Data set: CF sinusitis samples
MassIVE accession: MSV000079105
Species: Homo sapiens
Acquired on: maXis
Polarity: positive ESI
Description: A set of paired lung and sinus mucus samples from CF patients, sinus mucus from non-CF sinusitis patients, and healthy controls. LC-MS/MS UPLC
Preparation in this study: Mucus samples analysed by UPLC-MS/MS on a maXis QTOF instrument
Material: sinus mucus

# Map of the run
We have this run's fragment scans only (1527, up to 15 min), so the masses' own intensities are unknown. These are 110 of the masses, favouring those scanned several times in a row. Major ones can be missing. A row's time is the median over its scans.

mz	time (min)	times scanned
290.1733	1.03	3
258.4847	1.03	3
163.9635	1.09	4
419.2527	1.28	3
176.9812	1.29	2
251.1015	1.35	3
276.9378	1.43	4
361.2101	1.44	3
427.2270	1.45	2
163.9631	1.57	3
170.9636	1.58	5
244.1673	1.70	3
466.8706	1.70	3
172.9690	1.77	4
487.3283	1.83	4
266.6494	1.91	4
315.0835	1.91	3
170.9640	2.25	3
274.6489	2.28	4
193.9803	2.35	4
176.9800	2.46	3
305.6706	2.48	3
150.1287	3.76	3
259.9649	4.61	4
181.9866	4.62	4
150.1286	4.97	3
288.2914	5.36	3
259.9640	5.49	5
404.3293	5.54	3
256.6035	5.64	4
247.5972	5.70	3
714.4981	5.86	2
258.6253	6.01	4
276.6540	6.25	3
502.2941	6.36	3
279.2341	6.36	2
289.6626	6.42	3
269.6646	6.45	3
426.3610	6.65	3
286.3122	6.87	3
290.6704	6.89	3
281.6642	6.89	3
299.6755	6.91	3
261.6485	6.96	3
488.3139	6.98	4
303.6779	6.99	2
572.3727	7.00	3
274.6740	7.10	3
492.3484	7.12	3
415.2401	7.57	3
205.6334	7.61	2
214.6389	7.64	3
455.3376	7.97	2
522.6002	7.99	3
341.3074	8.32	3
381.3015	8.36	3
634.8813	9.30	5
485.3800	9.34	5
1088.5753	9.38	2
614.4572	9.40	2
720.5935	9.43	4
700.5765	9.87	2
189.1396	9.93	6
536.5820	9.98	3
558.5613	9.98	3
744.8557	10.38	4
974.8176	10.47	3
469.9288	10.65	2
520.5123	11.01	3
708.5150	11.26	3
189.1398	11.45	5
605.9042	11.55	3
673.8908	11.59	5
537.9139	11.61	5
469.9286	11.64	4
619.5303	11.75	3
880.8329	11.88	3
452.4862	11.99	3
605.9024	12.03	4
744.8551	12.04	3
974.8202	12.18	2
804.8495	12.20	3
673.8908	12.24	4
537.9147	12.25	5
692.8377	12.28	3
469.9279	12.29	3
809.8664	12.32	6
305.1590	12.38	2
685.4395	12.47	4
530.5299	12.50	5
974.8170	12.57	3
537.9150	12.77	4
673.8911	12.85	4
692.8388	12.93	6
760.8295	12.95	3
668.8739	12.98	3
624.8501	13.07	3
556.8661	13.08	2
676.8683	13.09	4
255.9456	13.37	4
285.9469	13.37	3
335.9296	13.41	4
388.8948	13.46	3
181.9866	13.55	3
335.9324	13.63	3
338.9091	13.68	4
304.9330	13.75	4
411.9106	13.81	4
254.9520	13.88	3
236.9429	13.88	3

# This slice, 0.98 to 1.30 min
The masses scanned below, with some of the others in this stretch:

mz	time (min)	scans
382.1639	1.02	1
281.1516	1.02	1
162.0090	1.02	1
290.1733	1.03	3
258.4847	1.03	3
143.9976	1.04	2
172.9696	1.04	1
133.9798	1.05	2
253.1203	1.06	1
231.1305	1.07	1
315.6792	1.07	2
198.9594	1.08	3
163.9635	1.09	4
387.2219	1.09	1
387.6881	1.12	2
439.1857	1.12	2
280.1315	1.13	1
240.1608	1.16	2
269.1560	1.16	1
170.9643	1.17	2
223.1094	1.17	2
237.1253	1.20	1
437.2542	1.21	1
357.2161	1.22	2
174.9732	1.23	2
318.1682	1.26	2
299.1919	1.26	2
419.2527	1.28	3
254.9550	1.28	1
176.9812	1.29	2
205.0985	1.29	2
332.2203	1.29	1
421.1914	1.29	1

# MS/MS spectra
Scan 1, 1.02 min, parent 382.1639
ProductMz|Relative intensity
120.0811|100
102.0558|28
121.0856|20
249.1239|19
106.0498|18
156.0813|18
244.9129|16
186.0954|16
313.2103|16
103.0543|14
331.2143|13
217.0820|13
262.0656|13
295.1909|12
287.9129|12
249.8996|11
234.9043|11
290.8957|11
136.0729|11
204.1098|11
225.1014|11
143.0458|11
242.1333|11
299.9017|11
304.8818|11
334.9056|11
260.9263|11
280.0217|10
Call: Likely formula C17H23N3O7 ([M+H]+, ion C17H24N3O7+).

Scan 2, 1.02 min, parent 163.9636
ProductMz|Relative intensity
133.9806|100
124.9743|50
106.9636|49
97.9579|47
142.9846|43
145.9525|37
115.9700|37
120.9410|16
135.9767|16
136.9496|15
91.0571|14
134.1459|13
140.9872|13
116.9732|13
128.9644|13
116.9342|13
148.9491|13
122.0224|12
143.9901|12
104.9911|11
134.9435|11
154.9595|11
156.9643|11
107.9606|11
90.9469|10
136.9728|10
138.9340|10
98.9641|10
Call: Likely inorganic or metal-containing ion.

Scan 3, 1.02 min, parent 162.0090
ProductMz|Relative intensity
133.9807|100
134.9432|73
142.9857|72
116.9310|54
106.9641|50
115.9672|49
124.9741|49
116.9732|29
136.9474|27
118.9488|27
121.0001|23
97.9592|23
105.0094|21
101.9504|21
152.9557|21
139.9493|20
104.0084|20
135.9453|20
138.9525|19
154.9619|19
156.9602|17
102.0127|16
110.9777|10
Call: Likely inorganic or metal-containing ion.

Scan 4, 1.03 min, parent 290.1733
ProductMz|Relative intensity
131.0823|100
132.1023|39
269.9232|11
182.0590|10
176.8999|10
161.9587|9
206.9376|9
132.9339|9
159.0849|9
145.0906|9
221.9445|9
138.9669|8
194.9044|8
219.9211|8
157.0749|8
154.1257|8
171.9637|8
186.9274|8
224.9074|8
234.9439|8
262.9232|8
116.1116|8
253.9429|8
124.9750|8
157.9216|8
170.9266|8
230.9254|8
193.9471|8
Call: Tentative composition C12H24N3O5+.
Peaks: 182.0590 = C9H10O4+• | 132.1023 = C6H14NO2+ | 131.0823 = C5H11N2O2+
Candidates for C12H23N3O5 [M+H]+, with the chance of each: 0.09 Ser-Ala-Leu, CC(C)CC(NC(=O)C(C)NC(=O)C(N)CO)C(=O)O | 0.05 Ser-Ala-Ile, CCC(C)C(NC(=O)C(C)NC(=O)C(N)CO)C(=O)O | 0.03 COC(=O)C(NC(=O)C(C)NC(=O)C(N)CO)C(C)C (in silico) | 0.83 not listed

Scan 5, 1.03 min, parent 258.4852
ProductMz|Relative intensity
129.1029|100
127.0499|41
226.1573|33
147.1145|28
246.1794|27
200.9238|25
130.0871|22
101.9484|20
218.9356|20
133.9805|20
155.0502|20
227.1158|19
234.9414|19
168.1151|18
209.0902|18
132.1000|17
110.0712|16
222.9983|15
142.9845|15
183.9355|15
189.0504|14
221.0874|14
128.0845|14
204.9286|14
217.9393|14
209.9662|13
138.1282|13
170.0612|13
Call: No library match. No formula scored well.

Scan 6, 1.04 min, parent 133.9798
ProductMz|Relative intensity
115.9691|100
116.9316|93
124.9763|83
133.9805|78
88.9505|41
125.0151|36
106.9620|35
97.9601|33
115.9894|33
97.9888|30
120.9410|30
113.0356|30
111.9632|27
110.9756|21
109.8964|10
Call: Likely inorganic or metal-containing ion.

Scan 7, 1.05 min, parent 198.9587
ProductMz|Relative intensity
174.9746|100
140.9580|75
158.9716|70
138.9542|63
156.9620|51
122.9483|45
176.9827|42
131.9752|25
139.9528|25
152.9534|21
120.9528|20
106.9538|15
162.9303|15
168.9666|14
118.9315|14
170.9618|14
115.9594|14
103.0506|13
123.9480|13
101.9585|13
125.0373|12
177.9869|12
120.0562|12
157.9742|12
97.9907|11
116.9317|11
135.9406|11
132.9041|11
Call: Likely inorganic or metal-containing ion.

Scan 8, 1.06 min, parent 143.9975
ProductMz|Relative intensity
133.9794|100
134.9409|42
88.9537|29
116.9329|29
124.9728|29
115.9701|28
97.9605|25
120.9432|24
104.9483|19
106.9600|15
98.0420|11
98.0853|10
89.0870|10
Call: Likely inorganic or metal-containing ion.

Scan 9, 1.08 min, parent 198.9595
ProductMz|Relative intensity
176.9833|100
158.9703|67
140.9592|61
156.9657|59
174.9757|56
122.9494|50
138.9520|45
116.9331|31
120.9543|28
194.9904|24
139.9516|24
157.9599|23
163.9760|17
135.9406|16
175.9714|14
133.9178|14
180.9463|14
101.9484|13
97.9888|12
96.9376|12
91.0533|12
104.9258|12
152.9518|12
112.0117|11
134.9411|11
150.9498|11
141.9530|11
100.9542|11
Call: Likely inorganic or metal-containing ion.

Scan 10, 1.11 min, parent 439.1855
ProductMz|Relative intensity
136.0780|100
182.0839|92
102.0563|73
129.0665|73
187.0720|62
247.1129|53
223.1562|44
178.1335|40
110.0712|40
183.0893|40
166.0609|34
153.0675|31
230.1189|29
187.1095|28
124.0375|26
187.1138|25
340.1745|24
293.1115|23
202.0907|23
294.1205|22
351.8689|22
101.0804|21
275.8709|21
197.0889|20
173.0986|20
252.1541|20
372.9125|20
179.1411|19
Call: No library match. No formula scored well.

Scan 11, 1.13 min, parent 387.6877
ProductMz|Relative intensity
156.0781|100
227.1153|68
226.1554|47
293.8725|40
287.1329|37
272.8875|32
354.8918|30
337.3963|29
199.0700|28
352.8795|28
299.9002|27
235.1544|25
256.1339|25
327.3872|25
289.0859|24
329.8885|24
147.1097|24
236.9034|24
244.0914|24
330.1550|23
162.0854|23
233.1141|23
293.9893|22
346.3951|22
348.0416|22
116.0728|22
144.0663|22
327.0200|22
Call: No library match. No formula scored well.

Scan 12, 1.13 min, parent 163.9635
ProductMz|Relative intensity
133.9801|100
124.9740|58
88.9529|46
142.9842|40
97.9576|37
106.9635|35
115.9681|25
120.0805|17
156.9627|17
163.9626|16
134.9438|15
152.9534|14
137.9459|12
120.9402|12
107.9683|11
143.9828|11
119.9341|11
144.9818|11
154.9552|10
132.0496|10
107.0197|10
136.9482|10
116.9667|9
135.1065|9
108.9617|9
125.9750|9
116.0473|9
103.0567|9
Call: Likely inorganic or metal-containing ion.

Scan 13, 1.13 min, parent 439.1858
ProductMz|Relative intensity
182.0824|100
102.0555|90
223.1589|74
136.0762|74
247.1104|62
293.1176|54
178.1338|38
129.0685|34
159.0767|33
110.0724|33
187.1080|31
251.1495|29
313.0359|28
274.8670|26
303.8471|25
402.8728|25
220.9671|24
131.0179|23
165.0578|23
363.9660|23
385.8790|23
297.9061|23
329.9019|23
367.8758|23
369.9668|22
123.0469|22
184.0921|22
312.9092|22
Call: Tentative composition C19H27N4O8+.

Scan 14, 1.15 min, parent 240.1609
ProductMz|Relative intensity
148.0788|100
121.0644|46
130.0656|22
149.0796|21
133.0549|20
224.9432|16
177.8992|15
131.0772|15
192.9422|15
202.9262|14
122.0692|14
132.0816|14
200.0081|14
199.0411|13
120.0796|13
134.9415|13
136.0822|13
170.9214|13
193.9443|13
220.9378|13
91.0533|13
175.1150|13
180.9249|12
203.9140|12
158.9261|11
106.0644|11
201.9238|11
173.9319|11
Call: Composition C13H22NO3+; not identified further. Some main peaks are unassigned, so the spectrum may be mixed.

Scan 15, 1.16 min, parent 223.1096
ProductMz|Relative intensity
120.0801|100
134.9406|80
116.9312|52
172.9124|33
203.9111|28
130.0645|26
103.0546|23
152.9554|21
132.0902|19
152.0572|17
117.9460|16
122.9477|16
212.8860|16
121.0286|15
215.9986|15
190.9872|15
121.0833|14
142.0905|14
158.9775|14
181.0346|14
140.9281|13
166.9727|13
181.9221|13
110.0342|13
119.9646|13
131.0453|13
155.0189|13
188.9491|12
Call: Tentative composition C11H15N2O3+. A better scan would help confirm this. Some main peaks are unassigned, so the spectrum may be mixed.

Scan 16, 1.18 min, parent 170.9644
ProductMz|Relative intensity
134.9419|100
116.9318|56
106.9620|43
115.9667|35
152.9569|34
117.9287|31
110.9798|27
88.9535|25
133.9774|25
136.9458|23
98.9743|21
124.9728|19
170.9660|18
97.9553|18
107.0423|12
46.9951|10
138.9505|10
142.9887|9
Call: Likely inorganic or metal-containing ion.

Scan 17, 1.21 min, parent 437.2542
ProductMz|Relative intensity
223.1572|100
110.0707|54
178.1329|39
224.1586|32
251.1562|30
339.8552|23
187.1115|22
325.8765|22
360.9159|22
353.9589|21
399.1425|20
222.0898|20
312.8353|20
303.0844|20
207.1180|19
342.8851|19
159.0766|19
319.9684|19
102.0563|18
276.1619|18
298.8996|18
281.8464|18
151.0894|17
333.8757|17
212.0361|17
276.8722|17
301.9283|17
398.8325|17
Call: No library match. No formula scored well.

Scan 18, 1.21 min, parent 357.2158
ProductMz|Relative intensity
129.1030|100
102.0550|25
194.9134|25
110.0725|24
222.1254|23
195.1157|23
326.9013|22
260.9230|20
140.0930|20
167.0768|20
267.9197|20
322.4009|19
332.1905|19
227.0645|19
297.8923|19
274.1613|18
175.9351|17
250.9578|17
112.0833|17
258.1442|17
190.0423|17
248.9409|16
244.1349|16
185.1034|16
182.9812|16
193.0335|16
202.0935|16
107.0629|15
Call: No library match. No formula scored well.

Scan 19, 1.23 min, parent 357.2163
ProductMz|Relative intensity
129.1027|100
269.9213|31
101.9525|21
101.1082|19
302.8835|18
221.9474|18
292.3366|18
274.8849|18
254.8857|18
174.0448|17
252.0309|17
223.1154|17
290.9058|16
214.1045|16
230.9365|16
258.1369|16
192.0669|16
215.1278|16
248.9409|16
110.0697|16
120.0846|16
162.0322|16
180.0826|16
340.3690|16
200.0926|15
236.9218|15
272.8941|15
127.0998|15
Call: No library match. No formula scored well.

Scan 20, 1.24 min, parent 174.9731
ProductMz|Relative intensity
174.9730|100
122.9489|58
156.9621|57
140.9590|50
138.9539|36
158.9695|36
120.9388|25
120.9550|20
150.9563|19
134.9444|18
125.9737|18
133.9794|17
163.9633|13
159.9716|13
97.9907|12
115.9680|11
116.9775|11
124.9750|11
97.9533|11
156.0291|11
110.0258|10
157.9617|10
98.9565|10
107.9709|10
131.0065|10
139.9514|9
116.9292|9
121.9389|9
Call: Likely inorganic or metal-containing ion.

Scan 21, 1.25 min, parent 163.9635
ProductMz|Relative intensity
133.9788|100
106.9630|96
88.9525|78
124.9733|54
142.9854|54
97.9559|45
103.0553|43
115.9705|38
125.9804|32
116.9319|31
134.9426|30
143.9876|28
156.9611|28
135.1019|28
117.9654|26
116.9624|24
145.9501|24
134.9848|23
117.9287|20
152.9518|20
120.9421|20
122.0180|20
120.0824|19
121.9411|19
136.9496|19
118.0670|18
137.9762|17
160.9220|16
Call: Likely inorganic or metal-containing ion. A better scan would help confirm this.

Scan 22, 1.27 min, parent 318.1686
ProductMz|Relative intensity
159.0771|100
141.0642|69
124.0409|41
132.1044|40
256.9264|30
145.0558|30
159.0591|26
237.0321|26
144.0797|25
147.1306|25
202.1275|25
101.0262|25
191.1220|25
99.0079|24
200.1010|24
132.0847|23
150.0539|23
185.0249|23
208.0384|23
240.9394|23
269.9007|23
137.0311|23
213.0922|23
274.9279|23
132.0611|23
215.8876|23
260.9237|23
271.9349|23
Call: Tentative composition C13H24N3O6+. The call may need more than this one scan. Some main peaks are unassigned, so the spectrum may be mixed.

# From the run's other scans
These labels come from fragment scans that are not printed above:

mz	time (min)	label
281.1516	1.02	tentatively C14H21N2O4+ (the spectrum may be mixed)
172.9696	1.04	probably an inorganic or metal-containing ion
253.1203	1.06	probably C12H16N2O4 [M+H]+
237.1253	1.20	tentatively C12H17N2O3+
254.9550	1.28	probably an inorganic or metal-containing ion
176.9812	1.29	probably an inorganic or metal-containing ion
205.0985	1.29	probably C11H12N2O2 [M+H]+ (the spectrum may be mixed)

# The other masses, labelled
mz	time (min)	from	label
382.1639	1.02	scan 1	probably C17H23N3O7 [M+H]+
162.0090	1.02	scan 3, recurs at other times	probably an inorganic or metal-containing ion (perhaps background, or a peak's tail)
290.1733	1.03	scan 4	tentatively C12H24N3O5+
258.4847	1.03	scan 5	no label
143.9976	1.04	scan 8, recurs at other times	probably an inorganic or metal-containing ion (perhaps background, or a peak's tail)
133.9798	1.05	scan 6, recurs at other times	probably an inorganic or metal-containing ion (perhaps background, or a peak's tail)
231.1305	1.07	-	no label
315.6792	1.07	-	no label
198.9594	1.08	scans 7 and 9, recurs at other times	probably an inorganic or metal-containing ion (perhaps background, or a peak's tail)
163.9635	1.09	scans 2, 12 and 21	probably an inorganic or metal-containing ion
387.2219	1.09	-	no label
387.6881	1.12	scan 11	no label
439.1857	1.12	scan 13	tentatively C19H27N4O8+
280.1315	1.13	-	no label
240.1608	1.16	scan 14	probably C13H22NO3+ (the spectrum may be mixed)
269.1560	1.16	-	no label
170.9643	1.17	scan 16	probably an inorganic or metal-containing ion
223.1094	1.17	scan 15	tentatively C11H15N2O3+ (the spectrum may be mixed)
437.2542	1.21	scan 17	no label
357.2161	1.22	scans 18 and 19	no label
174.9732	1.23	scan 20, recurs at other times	probably an inorganic or metal-containing ion (perhaps background, or a peak's tail)
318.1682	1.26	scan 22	tentatively C13H24N3O6+ (the spectrum may be mixed)
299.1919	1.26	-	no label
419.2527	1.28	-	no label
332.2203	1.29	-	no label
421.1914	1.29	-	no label